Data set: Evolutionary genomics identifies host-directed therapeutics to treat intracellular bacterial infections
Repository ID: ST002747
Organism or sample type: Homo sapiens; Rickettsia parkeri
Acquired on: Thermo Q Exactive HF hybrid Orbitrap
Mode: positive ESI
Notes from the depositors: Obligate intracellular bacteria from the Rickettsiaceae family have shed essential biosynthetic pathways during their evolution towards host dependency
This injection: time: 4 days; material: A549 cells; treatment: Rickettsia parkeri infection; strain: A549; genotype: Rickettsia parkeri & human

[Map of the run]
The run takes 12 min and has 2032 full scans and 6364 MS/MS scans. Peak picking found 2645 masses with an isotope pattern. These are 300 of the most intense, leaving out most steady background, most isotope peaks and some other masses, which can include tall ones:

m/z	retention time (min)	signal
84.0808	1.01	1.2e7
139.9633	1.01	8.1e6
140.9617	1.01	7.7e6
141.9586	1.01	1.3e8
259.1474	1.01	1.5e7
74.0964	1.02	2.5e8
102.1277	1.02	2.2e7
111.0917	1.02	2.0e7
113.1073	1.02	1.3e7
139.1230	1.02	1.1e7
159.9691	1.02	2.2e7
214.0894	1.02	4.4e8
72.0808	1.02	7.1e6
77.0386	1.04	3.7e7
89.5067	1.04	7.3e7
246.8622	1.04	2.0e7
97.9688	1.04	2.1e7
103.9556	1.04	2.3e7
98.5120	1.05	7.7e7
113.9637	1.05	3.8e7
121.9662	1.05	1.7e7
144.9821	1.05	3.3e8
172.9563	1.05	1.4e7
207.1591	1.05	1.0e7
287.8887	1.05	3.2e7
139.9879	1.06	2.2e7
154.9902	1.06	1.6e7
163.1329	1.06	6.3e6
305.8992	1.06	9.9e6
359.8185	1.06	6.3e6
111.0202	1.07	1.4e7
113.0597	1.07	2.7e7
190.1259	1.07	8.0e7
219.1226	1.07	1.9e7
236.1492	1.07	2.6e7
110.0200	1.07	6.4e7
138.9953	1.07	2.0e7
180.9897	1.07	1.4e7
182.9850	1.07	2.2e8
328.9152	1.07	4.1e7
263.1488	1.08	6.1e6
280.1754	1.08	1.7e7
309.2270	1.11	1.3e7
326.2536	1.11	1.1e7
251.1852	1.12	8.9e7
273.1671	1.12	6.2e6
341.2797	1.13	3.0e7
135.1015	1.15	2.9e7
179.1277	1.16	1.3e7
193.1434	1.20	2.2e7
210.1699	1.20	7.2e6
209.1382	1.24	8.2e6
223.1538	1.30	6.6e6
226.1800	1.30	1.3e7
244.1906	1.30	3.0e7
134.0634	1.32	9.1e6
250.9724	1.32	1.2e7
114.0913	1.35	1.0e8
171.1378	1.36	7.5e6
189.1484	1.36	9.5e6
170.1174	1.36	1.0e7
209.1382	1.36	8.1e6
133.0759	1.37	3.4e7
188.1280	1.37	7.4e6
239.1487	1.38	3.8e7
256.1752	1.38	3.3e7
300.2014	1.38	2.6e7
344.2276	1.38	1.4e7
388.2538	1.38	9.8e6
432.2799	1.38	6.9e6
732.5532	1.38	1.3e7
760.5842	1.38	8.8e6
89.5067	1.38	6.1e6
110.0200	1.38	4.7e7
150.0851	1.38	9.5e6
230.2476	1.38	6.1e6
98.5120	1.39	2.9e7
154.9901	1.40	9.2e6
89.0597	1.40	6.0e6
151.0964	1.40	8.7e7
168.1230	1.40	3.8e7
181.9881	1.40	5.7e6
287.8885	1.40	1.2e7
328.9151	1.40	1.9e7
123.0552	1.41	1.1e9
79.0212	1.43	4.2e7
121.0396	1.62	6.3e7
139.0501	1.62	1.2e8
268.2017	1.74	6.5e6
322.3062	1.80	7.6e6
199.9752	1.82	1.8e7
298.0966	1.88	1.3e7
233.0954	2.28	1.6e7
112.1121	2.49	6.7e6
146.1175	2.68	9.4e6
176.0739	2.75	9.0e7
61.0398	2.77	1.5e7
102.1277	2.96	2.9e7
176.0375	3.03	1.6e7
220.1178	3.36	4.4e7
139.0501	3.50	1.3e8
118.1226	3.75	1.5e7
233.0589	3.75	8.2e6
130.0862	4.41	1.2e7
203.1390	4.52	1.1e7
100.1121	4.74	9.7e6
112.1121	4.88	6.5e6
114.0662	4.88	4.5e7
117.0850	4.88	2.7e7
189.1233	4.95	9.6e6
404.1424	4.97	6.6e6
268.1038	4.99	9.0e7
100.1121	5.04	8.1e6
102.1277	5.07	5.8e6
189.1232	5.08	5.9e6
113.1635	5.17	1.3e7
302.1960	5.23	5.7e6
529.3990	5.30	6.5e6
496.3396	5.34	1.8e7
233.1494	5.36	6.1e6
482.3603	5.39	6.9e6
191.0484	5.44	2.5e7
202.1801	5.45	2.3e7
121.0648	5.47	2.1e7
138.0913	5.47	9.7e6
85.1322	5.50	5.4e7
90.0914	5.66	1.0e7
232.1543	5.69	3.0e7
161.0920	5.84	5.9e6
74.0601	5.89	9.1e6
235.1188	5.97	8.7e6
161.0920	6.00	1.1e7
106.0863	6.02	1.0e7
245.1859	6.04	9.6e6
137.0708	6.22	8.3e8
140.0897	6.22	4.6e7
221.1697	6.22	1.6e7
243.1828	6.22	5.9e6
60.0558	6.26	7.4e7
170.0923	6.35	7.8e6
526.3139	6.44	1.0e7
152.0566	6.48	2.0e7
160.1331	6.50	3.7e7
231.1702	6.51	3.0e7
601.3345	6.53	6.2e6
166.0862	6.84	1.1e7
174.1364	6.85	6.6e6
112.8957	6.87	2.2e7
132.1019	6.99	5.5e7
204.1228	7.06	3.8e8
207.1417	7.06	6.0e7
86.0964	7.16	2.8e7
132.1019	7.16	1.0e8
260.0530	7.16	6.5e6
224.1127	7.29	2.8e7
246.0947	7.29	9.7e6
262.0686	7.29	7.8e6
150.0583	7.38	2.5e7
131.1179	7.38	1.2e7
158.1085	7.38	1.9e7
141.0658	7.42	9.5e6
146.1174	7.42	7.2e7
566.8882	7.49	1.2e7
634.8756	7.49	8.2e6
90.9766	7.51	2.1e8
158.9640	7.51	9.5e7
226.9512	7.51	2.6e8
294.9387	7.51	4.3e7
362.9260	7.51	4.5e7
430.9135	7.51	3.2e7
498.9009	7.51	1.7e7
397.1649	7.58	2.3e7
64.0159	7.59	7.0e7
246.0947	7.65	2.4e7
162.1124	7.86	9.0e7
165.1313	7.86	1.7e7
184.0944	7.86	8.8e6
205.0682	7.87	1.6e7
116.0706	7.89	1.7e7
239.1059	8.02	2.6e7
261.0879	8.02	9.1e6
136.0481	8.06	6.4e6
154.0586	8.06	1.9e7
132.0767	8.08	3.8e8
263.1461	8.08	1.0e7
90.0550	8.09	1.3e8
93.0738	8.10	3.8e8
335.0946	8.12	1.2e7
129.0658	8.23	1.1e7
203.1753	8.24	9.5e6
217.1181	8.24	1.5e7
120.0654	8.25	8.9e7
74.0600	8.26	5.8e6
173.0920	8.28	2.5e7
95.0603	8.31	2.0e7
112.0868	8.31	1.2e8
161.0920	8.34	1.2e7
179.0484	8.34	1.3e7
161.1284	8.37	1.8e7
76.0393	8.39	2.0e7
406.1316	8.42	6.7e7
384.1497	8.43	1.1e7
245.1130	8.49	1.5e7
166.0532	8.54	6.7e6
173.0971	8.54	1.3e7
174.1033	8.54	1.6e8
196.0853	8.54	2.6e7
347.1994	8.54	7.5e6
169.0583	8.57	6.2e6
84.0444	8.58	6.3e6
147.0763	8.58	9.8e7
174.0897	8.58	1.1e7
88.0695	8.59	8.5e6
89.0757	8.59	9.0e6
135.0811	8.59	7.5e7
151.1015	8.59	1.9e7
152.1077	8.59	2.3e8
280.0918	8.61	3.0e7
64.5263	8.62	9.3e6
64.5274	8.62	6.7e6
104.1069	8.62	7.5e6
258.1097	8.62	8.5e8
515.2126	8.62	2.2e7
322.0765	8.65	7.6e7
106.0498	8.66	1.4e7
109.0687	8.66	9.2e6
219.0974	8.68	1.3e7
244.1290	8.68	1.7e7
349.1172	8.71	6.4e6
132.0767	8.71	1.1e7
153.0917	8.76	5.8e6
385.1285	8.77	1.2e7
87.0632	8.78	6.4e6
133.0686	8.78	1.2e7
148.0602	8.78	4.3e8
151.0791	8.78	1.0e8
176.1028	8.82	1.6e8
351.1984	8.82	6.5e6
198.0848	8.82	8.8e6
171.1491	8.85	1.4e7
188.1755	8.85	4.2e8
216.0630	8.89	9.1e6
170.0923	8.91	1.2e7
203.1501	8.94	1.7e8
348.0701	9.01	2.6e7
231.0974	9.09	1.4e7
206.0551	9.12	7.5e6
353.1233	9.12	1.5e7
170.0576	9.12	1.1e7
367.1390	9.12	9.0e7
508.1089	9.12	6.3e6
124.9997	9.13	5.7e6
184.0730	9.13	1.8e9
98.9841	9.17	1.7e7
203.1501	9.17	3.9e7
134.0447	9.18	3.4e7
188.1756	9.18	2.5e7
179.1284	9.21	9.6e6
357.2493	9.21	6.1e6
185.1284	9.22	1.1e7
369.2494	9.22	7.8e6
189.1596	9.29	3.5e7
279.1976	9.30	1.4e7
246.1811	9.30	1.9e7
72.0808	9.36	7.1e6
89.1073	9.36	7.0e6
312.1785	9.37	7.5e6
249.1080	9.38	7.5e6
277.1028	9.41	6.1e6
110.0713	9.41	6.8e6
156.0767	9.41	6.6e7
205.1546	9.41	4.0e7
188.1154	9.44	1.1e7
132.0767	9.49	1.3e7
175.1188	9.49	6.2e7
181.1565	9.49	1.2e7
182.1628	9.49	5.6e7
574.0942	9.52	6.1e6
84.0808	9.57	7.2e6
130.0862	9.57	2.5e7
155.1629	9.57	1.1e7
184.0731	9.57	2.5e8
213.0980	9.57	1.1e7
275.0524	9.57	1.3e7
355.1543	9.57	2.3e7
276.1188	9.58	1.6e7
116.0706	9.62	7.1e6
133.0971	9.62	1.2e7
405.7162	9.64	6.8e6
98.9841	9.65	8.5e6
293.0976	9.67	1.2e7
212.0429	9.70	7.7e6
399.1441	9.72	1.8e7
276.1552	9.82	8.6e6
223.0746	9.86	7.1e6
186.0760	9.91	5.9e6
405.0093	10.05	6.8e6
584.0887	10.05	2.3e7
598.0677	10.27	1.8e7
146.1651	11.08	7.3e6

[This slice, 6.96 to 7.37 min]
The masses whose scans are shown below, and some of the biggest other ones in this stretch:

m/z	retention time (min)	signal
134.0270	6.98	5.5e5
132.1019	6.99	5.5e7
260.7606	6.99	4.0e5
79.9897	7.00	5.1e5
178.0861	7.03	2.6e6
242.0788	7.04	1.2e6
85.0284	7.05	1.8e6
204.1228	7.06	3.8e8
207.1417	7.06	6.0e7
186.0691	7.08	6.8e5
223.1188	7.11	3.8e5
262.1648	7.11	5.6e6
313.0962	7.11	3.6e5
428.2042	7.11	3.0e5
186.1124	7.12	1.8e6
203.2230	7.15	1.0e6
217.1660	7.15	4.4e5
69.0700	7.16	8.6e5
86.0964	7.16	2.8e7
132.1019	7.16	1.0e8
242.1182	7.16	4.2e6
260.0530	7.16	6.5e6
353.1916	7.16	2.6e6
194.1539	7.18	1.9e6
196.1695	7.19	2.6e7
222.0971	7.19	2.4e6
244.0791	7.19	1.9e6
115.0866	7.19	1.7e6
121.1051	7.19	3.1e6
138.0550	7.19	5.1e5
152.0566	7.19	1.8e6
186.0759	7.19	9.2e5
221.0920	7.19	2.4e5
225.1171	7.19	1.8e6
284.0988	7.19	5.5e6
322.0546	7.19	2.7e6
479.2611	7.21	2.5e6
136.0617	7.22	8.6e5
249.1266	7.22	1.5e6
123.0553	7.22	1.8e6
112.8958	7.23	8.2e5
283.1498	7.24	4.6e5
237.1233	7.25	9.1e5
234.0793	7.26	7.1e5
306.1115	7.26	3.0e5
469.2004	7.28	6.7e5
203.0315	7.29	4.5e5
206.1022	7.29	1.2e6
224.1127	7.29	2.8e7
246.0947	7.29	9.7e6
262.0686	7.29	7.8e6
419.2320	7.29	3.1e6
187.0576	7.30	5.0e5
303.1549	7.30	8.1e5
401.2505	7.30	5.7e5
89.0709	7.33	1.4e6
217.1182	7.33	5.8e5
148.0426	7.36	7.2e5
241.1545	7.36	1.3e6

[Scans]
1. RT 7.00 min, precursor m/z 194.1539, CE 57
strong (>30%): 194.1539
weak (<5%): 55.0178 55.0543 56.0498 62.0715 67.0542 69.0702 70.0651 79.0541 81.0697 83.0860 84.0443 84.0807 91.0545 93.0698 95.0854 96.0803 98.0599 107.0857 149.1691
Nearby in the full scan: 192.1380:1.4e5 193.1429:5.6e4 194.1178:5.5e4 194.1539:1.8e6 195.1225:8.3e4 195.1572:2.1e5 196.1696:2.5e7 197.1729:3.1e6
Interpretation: Ion C12H20NO+, likely [M+H]+ of C12H19NO; structure open. Confidence 0.86.
Structure candidates for C12H19NO [M+H]+, most likely first:
  15% 1-azatricyclo[7.3.1.05,13]tridecan-2-one, O=C1CCC2CCCC3CCCN1C32
  6% 4-methyl-9-azatricyclo[7.3.0.03,5]dodecan-8-one, CC1C2CCC(=O)N3CCCC3CC12
  5% C=CCC1CCCC(=O)N2CCCC12
  74% not listed
Fragment ions:
  55.0178 C3H3O+
  55.0543 C4H7+
  56.0498 C3H6N+
  67.0542 C5H7+
  69.0702 C5H9+
  70.0651 C4H8N+
  79.0541 C6H7+
  81.0697 C6H9+
  83.0860 C6H11+
  84.0443 C4H6NO+
  84.0807 C5H10N+
  91.0545 C7H7+
  93.0698 C7H9+
  95.0854 C7H11+ (C5H9NO lost)
  96.0803 C6H10N+ (C6H10O lost)
  98.0599 C5H8NO+ (C7H12 lost)
  107.0857 C8H11+ (C4H9NO lost)
  194.1539 precursor

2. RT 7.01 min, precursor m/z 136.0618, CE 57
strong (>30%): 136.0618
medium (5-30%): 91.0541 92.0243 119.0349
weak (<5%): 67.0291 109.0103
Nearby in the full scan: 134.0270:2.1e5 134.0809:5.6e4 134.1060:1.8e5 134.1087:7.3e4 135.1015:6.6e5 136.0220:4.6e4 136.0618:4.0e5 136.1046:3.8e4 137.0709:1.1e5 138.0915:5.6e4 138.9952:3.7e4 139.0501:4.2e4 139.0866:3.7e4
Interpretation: Ion formula C5H6N5+; adduct and structure open. Confidence 1.00. Class: Imidazopyrimidines.
Fragment ions:
  67.0291 C3H3N2+ (C2H3N3 lost)
  92.0243 C4H2N3+ (CH4N2 lost)
  119.0349 C5H3N4+ (NH3 lost)
  136.0618 precursor

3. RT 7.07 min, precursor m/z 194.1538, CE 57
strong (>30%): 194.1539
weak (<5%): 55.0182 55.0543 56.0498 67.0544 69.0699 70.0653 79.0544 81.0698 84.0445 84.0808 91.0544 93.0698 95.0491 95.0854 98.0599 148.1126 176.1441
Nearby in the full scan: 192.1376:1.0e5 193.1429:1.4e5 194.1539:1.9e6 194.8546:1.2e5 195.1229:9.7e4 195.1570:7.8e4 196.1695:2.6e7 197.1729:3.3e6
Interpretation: Ion C12H20NO+, likely [M+H]+ of C12H19NO; structure open. Confidence 0.86.
Structure candidates for C12H19NO [M+H]+, most likely first:
  15% 1-azatricyclo[7.3.1.05,13]tridecan-2-one, O=C1CCC2CCCC3CCCN1C32
  6% 4-methyl-9-azatricyclo[7.3.0.03,5]dodecan-8-one, CC1C2CCC(=O)N3CCCC3CC12
  5% C=CCC1CCCC(=O)N2CCCC12
  74% not listed
Fragment ions:
  55.0182 C3H3O+
  55.0543 C4H7+
  56.0498 C3H6N+
  67.0544 C5H7+
  69.0699 C5H9+
  70.0653 C4H8N+
  79.0544 C6H7+
  81.0698 C6H9+
  84.0445 C4H6NO+
  84.0808 C5H10N+
  91.0544 C7H7+
  93.0698 C7H9+
  95.0491 C6H7O+ (C6H13N lost)
  95.0854 C7H11+ (C5H9NO lost)
  98.0599 C5H8NO+ (C7H12 lost)
  148.1126 C10H14N+ (C2H6O lost)
  176.1441 C12H18N+ (H2O lost)
  194.1539 precursor

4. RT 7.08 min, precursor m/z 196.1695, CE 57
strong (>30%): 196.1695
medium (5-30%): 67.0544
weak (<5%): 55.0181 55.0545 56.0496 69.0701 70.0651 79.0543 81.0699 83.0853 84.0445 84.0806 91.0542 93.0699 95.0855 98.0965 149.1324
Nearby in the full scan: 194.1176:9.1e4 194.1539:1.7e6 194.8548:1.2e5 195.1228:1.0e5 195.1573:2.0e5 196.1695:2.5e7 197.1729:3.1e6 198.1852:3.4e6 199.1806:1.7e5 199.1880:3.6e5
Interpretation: Ion formula C12H22NO+; adduct and structure open. Confidence 1.00.
Fragment ions:
  55.0181 C3H3O+
  55.0545 C4H7+
  56.0496 C3H6N+
  67.0544 C5H7+
  69.0701 C5H9+
  70.0651 C4H8N+
  79.0543 C6H7+
  81.0699 C6H9+
  83.0853 C6H11+
  84.0445 C4H6NO+
  84.0806 C5H10N+
  91.0542 C7H7+
  93.0699 C7H9+
  95.0855 C7H11+
  98.0965 C6H12N+ (C6H10O lost)
  149.1324 C11H17+ (CH5NO lost)
  196.1695 precursor

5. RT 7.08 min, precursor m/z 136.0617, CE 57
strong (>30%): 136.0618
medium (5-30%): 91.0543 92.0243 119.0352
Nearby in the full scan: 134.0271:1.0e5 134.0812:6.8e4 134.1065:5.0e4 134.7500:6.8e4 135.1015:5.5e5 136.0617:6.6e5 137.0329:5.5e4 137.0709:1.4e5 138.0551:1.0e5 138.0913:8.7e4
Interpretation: Ion formula C5H6N5+; adduct and structure open. Confidence 1.00.
Fragment ions:
  92.0243 C4H2N3+ (CH4N2 lost)
  119.0352 C5H3N4+ (NH3 lost)
  136.0618 precursor

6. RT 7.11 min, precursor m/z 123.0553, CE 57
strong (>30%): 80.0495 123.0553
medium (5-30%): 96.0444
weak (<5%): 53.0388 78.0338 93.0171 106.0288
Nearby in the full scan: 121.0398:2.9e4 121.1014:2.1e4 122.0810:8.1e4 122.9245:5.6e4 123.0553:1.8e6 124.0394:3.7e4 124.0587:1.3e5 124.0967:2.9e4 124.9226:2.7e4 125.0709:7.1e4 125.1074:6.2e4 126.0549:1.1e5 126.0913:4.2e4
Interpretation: Neutral formula C6H6N2O ([M+H]+); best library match Nicotinamide, SMILES c1ccc(C(N)=O)cn1. Class: Organoheterocyclic compounds / Pyridines and derivatives.
Fragment ions:
  53.0388 C4H5+ (C2H2N2O lost)
  78.0338 C5H4N+ (CH3NO lost)
  80.0495 C5H6N+ (HNCO lost)
  96.0444 C5H6NO+ (HCN lost)
  106.0288 C6H4NO+ (NH3 lost)
  123.0553 precursor

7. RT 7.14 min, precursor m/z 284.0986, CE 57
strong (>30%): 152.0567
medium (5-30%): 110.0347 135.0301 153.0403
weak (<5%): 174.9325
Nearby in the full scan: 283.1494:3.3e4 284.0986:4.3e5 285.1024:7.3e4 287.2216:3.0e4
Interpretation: Ion C10H14N5O5+, likely [M+H]+ of C10H13N5O5; structure open. Confidence 1.00. Class: Purine nucleosides.
Structure candidates for C10H13N5O5 [M+H]+, most likely first:
  43% Guanosine, Nc1nc2c(ncn2C2OC(CO)C(O)C2O)c(=O)[nH]1
  57% not listed
Fragment ions:
  110.0347 C4H4N3O+
  135.0301 C5H3N4O+
  152.0567 C5H6N5O+
  153.0403 C5H5N4O2+

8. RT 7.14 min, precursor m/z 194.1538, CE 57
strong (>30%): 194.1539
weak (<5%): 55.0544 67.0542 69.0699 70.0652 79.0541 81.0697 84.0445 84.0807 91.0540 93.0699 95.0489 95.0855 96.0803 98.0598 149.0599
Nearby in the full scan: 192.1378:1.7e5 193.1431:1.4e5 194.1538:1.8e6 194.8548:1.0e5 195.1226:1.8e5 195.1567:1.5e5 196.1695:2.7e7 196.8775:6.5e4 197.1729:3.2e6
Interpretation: Ion C12H20NO+, likely [M+H]+ of C12H19NO; structure open. Confidence 0.85.
Structure candidates for C12H19NO [M+H]+, most likely first:
  15% 1-azatricyclo[7.3.1.05,13]tridecan-2-one, O=C1CCC2CCCC3CCCN1C32
  6% 4-methyl-9-azatricyclo[7.3.0.03,5]dodecan-8-one, CC1C2CCC(=O)N3CCCC3CC12
  5% C=CCC1CCCC(=O)N2CCCC12
  74% not listed
Fragment ions:
  55.0544 C4H7+
  67.0542 C5H7+
  69.0699 C5H9+
  70.0652 C4H8N+
  79.0541 C6H7+
  81.0697 C6H9+
  84.0445 C4H6NO+
  84.0807 C5H10N+
  91.0540 C7H7+
  93.0699 C7H9+
  95.0489 C6H7O+ (C6H13N lost)
  95.0855 C7H11+ (C5H9NO lost)
  96.0803 C6H10N+ (C6H10O lost)
  98.0598 C5H8NO+ (C7H12 lost)
  194.1539 precursor

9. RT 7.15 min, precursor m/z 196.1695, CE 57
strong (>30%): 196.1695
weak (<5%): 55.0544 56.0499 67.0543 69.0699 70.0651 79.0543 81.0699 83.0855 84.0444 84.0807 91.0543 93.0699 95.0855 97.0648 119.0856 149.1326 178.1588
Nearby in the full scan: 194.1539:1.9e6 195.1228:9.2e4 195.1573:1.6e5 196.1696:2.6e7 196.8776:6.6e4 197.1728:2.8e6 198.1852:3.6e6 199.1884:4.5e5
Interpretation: Ion C12H22NO+, likely [M+H]+ of C12H21NO; structure open. Confidence 0.75.
Structure candidates for C12H21NO [M+H]+, most likely first:
  16% 5-[(E)-oct-1-enyl]pyrrolidin-2-one, CCCCCCC=CC1CCC(=O)N1
  84% not listed
Fragment ions:
  55.0544 C4H7+
  56.0499 C3H6N+
  67.0543 C5H7+
  69.0699 C5H9+
  70.0651 C4H8N+
  79.0543 C6H7+
  81.0699 C6H9+
  83.0855 C6H11+
  84.0444 C4H6NO+
  84.0807 C5H10N+
  91.0543 C7H7+
  93.0699 C7H9+
  95.0855 C7H11+
  97.0648 C6H9O+ (C6H13N lost)
  119.0856 C9H11+
  149.1326 C11H17+ (CH5NO lost)
  178.1588 C12H20N+ (H2O lost)
  196.1695 precursor

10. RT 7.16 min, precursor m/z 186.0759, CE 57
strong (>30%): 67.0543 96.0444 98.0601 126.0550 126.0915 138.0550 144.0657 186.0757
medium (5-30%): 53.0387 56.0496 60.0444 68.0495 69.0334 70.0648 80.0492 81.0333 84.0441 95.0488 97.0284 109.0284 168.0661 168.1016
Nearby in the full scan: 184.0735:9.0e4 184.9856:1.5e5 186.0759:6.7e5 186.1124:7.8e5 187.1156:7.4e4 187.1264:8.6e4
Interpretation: Ion formula C8H12NO4+; adduct and structure open. May be an in-source fragment. Confidence 1.00.
Fragment ions:
  53.0387 C4H5+
  56.0496 C3H6N+
  60.0444 C2H6NO+
  67.0543 C5H7+
  68.0495 C4H6N+
  69.0334 C4H5O+
  70.0648 C4H8N+
  80.0492 C5H6N+
  81.0333 C5H5O+
  84.0441 C4H6NO+
  95.0488 C6H7O+ (C2H5NO3 lost)
  96.0444 C5H6NO+ (C3H6O3 lost)
  97.0284 C5H5O2+ (C3H7NO2 lost)
  98.0601 C5H8NO+ (C3H4O3 lost)
  109.0284 C6H5O2+ (C2H7NO2 lost)
  126.0550 C6H8NO2+ (C2H4O2 lost)
  138.0550 C7H8NO2+ (CH4O2 lost)
  144.0657 C6H10NO3+ (C2H2O lost)
  168.0661 C8H10NO3+ (H2O lost)
  186.0757 precursor

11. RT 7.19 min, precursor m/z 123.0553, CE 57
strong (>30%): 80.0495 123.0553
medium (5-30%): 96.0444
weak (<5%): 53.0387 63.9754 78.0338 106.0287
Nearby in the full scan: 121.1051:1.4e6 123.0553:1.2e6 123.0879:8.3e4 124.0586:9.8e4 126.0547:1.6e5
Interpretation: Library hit: Nicotinamide; C6H6N2O; [M+H]+; NC(=O)c1cccnc1. Compound class: Organoheterocyclic compounds / Pyridines and derivatives.
Fragment ions:
  53.0387 C4H5+ (C2H2N2O lost)
  78.0338 C5H4N+ (CH3NO lost)
  80.0495 C5H6N+ (HNCO lost)
  96.0444 C5H6NO+ (HCN lost)
  106.0287 C6H4NO+ (NH3 lost)
  123.0553 precursor

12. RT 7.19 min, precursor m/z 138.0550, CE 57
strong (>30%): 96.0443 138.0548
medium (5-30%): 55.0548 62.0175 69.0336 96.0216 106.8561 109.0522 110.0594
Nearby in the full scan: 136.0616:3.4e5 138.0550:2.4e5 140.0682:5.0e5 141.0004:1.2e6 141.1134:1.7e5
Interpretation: Ion formula C7H8NO2+; adduct and structure open. Confidence 1.00.
Fragment ions:
  55.0548 C4H7+ (C3HNO2 lost)
  69.0336 C4H5O+ (C3H3NO lost)
  96.0443 C5H6NO+ (C2H2O lost)
  109.0522 C6H7NO+•
  110.0594 C6H8NO+ (CO lost)
  138.0548 precursor

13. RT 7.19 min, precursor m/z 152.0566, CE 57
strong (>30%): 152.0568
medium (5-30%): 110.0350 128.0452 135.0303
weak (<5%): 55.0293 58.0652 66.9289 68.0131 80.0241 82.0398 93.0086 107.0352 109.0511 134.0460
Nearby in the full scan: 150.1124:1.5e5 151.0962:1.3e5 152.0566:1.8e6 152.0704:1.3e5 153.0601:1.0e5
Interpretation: Elutes with scan 7, which has this ion among its fragments, so it may be a piece broken off in the ion source. From this scan alone: Ion formula C5H6N5O+; adduct and structure open. Confidence 1.00.
Fragment ions:
  55.0293 C2H3N2+ (C3H3N3O lost)
  68.0131 C3H2NO+ (C2H4N4 lost)
  80.0241 C3H2N3+ (C2H4N2O lost)
  82.0398 C3H4N3+ (C2H2N2O lost)
  93.0086 C4HN2O+ (CH5N3 lost)
  107.0352 C4H3N4+ (CH3NO lost)
  109.0511 C4H5N4+ (HNCO lost)
  110.0350 C4H4N3O+ (CH2N2 lost)
  134.0460 C5H4N5+ (H2O lost)
  135.0303 C5H3N4O+ (NH3 lost)
  152.0568 precursor

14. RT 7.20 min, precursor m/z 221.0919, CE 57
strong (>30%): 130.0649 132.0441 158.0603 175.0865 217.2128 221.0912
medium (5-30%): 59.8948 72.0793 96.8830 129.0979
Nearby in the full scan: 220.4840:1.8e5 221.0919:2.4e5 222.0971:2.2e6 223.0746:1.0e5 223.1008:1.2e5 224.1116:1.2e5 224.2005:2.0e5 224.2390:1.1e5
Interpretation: Losses from the precursor: CH2O2 to 175.0865. Low-mass fragments fit 132.0441 C8H6NO+, 130.0649 C9H8N+.

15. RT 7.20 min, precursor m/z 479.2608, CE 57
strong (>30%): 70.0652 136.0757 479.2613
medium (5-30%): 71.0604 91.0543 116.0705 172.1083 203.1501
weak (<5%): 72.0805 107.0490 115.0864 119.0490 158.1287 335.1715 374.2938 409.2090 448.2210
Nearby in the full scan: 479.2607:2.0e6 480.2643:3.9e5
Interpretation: Ion C22H35N6O6+, likely [M+H]+ of C22H34N6O6; structure open. Confidence 0.98.
Fragment ions:
  70.0652 C4H8N+
  71.0604 C3H7N2+
  72.0805 C4H10N+
  91.0543 C7H7+
  107.0490 C7H7O+
  115.0864 C5H11N2O+
  116.0705 C5H10NO2+
  119.0490 C8H7O+
  136.0757 C8H10NO+
  158.1287 C7H16N3O+
  172.1083 C7H14N3O2+
  203.1501 C8H19N4O2+
  409.2090 C19H29N4O6+ (C3H6N2 lost)
  479.2613 precursor

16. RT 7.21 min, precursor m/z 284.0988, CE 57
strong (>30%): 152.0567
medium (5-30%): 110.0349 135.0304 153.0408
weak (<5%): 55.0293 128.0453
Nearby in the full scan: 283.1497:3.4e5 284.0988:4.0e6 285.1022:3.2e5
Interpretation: Ion C10H14N5O5+, likely [M+H]+ of C10H13N5O5; structure open. Confidence 1.00.
Structure candidates for C10H13N5O5 [M+H]+, most likely first:
  43% Guanosine, Nc1nc2c(ncn2C2OC(CO)C(O)C2O)c(=O)[nH]1
  57% not listed
Fragment ions:
  110.0349 C4H4N3O+
  135.0304 C5H3N4O+
  152.0567 C5H6N5O+
  153.0408 C5H5N4O2+

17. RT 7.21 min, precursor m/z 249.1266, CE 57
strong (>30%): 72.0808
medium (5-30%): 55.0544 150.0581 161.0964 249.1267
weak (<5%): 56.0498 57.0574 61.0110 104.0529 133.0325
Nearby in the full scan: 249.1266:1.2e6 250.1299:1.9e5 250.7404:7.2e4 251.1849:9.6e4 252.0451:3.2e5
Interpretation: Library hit: CSCCC(NC(=O)C(N)C(C)C)C(=O)O; C10H20N2O3S; [M+H]+.
Fragment ions:
  55.0544 C4H7+
  56.0498 C3H6N+
  72.0808 C4H10N+ valine immonium
  104.0529 C4H10NS+
  133.0325 C5H9O2S+ from *C(CCSC)C(=O)O
  150.0581 C5H12NO2S+ from *NC(CCSC)C(=O)O
  249.1267 precursor

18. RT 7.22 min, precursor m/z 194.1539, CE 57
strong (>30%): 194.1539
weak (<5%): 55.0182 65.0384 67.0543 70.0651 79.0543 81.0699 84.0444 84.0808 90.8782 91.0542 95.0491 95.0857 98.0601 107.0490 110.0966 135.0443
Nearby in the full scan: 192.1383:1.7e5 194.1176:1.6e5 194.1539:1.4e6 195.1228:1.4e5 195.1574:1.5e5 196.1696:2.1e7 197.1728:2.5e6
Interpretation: Ion C12H20NO+, likely [M+H]+ of C12H19NO; structure open. Confidence 0.73.
Structure candidates for C12H19NO [M+H]+, most likely first:
  16% 1-azatricyclo[7.3.1.05,13]tridecan-2-one, O=C1CCC2CCCC3CCCN1C32
  84% not listed
Fragment ions:
  55.0182 C3H3O+
  65.0384 C5H5+
  67.0543 C5H7+
  70.0651 C4H8N+
  79.0543 C6H7+
  81.0699 C6H9+
  84.0444 C4H6NO+
  84.0808 C5H10N+
  91.0542 C7H7+
  95.0491 C6H7O+ (C6H13N lost)
  95.0857 C7H11+ (C5H9NO lost)
  98.0601 C5H8NO+ (C7H12 lost)
  107.0490 C7H7O+ (C5H13N lost)
  110.0966 C7H12N+ (C5H8O lost)
  194.1539 precursor

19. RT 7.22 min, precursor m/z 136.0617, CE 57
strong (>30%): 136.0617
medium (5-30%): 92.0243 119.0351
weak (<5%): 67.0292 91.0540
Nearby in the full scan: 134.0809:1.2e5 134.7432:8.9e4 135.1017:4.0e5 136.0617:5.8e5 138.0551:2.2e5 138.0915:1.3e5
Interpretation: Ion formula C5H6N5+; adduct and structure open. Confidence 1.00. Class: Imidazopyrimidines.
Fragment ions:
  67.0292 C3H3N2+ (C2H3N3 lost)
  92.0243 C4H2N3+ (CH4N2 lost)
  119.0351 C5H3N4+ (NH3 lost)
  136.0617 precursor

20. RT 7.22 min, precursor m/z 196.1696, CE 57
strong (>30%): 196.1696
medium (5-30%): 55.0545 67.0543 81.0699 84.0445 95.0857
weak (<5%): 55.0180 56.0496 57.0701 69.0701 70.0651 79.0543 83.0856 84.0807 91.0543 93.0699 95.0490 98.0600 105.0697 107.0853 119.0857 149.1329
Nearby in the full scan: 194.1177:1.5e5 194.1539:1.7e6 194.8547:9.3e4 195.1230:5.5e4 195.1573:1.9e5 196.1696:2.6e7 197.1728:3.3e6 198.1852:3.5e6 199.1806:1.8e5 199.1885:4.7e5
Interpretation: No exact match. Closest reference: N-Octyl-2-pyrrolidone, CCCCCCCCN1CCCC1=O ([M+H]+ 198.1852), shifted by -2.0157 (-H2). That gives C12H21NO ([M+H]+). Reads as two fewer hydrogens (one more ring or double bond). The scaffold is a hypothesis.
Fragment ions:
  55.0545 C4H7+
  57.0701 C4H9+
  67.0543 C5H7+
  69.0701 C5H9+
  70.0651 C4H8N+
  79.0543 C6H7+
  81.0699 C6H9+
  83.0856 C6H11+
  84.0445 C4H6NO+
  91.0543 C7H7+
  93.0699 C7H9+
  95.0490 C6H7O+
  95.0857 C7H11+
  98.0600 C5H8NO+ (C7H14 lost)
  105.0697 C8H9+
  107.0853 C8H11+ (C4H11NO lost)
  119.0857 C9H11+
  196.1696 precursor

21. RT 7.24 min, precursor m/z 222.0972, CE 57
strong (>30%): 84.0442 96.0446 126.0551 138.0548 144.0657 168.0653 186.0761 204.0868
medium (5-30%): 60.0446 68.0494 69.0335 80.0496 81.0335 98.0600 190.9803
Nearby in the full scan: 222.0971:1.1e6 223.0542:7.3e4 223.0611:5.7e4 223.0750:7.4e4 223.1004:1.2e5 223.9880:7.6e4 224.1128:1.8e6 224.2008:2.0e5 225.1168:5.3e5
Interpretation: C8H15NO6, seen as [M+H]+. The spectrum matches N-acetylglucosamine, C1(NC(C)=O)C(O)OC(CO)C(O)C1O (MSI level 2). Could also be N-Acetyl-D-Mannosamine (CC(O)=NC(C=O)C(O)C(O)C(O)CO).
Fragment ions:
  60.0446 C2H6NO+
  68.0494 C4H6N+
  69.0335 C4H5O+
  80.0496 C5H6N+
  81.0335 C5H5O+
  84.0442 C4H6NO+
  96.0446 C5H6NO+
  98.0600 C5H8NO+
  126.0551 C6H8NO2+
  138.0548 C7H8NO2+
  144.0657 C6H10NO3+ (C2H6O3 lost)
  168.0653 C8H10NO3+ (3 H2O lost)
  186.0761 C8H12NO4+ (2 H2O lost)
  204.0868 C8H14NO5+ (H2O lost)

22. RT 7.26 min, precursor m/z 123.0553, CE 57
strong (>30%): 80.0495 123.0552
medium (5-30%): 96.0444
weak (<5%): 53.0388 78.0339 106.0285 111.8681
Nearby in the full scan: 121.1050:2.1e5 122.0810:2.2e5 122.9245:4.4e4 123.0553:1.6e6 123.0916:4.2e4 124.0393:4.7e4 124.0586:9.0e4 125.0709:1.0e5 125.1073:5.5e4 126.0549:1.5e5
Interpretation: Level 2: Nicotinamide | C6H6N2O | [M+H]+ | NC(=O)c1cccnc1. Belongs to Organoheterocyclic compounds / Pyridines and derivatives.
Fragment ions:
  53.0388 C4H5+ (C2H2N2O lost)
  78.0339 C5H4N+ (CH3NO lost)
  80.0495 C5H6N+ (HNCO lost)
  96.0444 C5H6NO+ (HCN lost)
  106.0285 C6H4NO+ (NH3 lost)
  123.0552 precursor

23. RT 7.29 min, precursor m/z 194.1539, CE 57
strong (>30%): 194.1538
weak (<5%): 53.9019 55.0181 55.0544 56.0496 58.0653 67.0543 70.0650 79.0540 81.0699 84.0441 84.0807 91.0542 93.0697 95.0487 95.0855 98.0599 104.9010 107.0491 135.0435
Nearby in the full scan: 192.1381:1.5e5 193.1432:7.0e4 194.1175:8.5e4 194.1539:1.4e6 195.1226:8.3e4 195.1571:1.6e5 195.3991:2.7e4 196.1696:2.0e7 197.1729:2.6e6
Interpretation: Ion C12H20NO+, likely [M+H]+ of C12H19NO; structure open. Confidence 0.84.
Structure candidates for C12H19NO [M+H]+, most likely first:
  15% 1-azatricyclo[7.3.1.05,13]tridecan-2-one, O=C1CCC2CCCC3CCCN1C32
  6% 4-methyl-9-azatricyclo[7.3.0.03,5]dodecan-8-one, CC1C2CCC(=O)N3CCCC3CC12
  5% C=CCC1CCCC(=O)N2CCCC12
  74% not listed
Fragment ions:
  55.0181 C3H3O+
  55.0544 C4H7+
  56.0496 C3H6N+
  58.0653 C3H8N+
  67.0543 C5H7+
  70.0650 C4H8N+
  79.0540 C6H7+
  81.0699 C6H9+
  84.0441 C4H6NO+
  84.0807 C5H10N+
  91.0542 C7H7+
  93.0697 C7H9+
  95.0487 C6H7O+ (C6H13N lost)
  95.0855 C7H11+ (C5H9NO lost)
  98.0599 C5H8NO+ (C7H12 lost)
  107.0491 C7H7O+ (C5H13N lost)
  194.1538 precursor

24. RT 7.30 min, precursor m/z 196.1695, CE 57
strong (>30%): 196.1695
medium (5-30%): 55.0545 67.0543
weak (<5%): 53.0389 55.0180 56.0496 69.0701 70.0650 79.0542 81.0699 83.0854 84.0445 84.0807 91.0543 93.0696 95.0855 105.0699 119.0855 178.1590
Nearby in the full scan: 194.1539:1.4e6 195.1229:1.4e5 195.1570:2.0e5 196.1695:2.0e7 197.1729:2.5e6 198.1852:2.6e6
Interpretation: Ion C12H22NO+, likely [M+H]+ of C12H21NO; structure open. Confidence 0.75.
Structure candidates for C12H21NO [M+H]+, most likely first:
  17% 5-[(E)-oct-1-enyl]pyrrolidin-2-one, CCCCCCC=CC1CCC(=O)N1
  83% not listed
Fragment ions:
  53.0389 C4H5+
  55.0180 C3H3O+
  55.0545 C4H7+
  56.0496 C3H6N+
  67.0543 C5H7+
  69.0701 C5H9+
  70.0650 C4H8N+
  79.0542 C6H7+
  81.0699 C6H9+
  83.0854 C6H11+
  84.0445 C4H6NO+
  84.0807 C5H10N+
  91.0543 C7H7+
  93.0696 C7H9+
  95.0855 C7H11+
  105.0699 C8H9+
  119.0855 C9H11+
  178.1590 C12H20N+ (H2O lost)
  196.1695 precursor

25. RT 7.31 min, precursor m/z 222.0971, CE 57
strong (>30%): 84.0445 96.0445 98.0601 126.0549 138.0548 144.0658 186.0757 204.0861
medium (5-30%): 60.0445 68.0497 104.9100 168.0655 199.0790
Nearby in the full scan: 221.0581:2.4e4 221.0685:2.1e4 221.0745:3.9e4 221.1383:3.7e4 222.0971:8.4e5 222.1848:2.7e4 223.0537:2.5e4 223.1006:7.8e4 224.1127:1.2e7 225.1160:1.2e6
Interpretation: [M+H]+, C8H15NO6, CC(=O)NC1C(O)OC(CO)C(O)C1O, N-acetylglucosamine [level 2] The isomer N-Acetyl-D-Mannosamine (CC(O)=NC(C=O)C(O)C(O)C(O)CO) fits about as well. Compound class: Organic oxygen compounds / Organooxygen compounds.
Fragment ions:
  60.0445 C2H6NO+
  68.0497 C4H6N+
  84.0445 C4H6NO+
  96.0445 C5H6NO+
  98.0601 C5H8NO+
  126.0549 C6H8NO2+
  138.0548 C7H8NO2+
  144.0658 C6H10NO3+ (C2H6O3 lost)
  168.0655 C8H10NO3+ (3 H2O lost)
  186.0757 C8H12NO4+ (2 H2O lost)
  204.0861 C8H14NO5+ (H2O lost)

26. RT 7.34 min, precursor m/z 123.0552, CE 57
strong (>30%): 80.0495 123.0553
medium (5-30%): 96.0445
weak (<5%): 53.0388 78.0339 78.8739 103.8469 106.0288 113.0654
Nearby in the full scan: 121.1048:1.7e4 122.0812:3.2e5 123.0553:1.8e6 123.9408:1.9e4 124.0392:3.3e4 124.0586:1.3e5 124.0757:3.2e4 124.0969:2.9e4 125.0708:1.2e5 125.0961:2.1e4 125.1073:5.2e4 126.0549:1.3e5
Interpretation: Putatively Nicotinamide (C6H6N2O, [M+H]+): NC(=O)c1cccnc1. Compound class: Pyridines and derivatives.
Fragment ions:
  53.0388 C4H5+ (C2H2N2O lost)
  78.0339 C5H4N+ (CH3NO lost)
  80.0495 C5H6N+ (HNCO lost)
  96.0445 C5H6NO+ (HCN lost)
  106.0288 C6H4NO+ (NH3 lost)
  123.0553 precursor

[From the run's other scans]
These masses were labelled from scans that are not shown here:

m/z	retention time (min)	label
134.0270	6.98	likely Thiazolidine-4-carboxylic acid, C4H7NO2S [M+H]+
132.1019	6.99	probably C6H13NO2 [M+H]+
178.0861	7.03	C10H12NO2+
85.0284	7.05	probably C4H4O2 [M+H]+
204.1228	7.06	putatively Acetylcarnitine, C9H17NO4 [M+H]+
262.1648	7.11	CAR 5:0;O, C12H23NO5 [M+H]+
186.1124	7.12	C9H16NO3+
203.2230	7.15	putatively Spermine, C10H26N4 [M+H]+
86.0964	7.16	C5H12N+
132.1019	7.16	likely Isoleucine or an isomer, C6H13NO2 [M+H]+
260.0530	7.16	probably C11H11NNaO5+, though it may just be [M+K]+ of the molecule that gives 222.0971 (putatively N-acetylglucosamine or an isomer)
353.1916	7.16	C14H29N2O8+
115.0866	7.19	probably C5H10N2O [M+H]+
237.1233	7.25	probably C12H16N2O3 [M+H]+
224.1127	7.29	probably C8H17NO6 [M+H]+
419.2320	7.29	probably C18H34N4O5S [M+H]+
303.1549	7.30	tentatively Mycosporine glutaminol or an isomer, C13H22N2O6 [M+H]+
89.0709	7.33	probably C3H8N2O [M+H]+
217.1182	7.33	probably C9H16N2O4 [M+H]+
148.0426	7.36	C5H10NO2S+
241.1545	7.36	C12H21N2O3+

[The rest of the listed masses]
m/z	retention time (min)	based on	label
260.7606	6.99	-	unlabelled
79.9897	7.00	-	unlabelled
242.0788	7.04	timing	probably [M+K]+ of the molecule that gives 204.1228 (putatively Acetylcarnitine)
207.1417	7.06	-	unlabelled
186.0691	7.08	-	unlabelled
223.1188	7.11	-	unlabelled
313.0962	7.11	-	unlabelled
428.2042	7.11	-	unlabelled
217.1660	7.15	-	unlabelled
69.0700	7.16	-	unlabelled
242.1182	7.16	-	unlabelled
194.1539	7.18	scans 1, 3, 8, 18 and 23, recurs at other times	probably C12H19NO [M+H]+ (perhaps background, or a peak's tail)
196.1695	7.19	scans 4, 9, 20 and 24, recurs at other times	probably C12H21NO [M+H]+ (perhaps background, or a peak's tail)
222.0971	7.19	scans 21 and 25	putatively N-acetylglucosamine or an isomer, C8H15NO6 [M+H]+
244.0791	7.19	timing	probably [M+Na]+ of the molecule that gives 222.0971 (putatively N-acetylglucosamine or an isomer)
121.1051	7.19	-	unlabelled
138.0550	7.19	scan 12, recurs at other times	C7H8NO2+ (perhaps background, or a peak's tail)
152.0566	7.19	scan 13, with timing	C5H6N5O+, probably an in-source fragment of the molecule that gives 284.0988 (C10H13N5O5)
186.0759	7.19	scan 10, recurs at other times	C8H12NO4+ (perhaps background, or a peak's tail)
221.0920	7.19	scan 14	unlabelled
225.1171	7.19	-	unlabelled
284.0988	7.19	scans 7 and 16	probably C10H13N5O5 [M+H]+
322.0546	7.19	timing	probably [M+K]+ of the molecule that gives 284.0988 (C10H13N5O5)
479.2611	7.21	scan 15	probably C22H34N6O6 [M+H]+
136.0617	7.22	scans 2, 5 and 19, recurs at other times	C5H6N5+ (perhaps background, or a peak's tail)
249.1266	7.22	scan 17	putatively CSCCC(NC(=O)C(N)C(C)C)C(=O)O, C10H20N2O3S [M+H]+
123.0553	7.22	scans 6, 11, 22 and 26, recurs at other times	putatively Nicotinamide, C6H6N2O [M+H]+ (perhaps background, or a peak's tail)
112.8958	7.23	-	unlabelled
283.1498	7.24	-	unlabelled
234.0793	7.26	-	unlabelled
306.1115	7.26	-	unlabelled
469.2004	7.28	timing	probably [2M+Na]+ of the molecule that gives 224.1127 (C8H17NO6)
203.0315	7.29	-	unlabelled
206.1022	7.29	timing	probably [M+H-H2O]+ of the molecule that gives 224.1127 (C8H17NO6)
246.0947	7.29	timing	probably [M+Na]+ of the molecule that gives 224.1127 (C8H17NO6)
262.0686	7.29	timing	probably [M+K]+ of the molecule that gives 224.1127 (C8H17NO6)
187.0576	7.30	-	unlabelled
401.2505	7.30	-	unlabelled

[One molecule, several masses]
- At 7.06 min, 2 masses probably come from one molecule, putatively Acetylcarnitine (C9H17NO4): 204.1228 [M+H]+ and 242.0788 [M+K]+.
- At 7.19 min, 2 masses probably come from one molecule, putatively N-acetylglucosamine or an isomer (C8H15NO6): 222.0971 [M+H]+ and 244.0791 [M+Na]+.
- At 7.19 min, 3 masses probably come from one molecule, C10H13N5O5: 284.0988 [M+H]+, 322.0546 [M+K]+ and 152.0566 fragment.
- At 7.29 min, 5 masses probably come from one molecule, C8H17NO6: 224.1127 [M+H]+, 246.0947 [M+Na]+, 262.0686 [M+K]+, 206.1022 [M+H-H2O]+ and 469.2004 [2M+Na]+.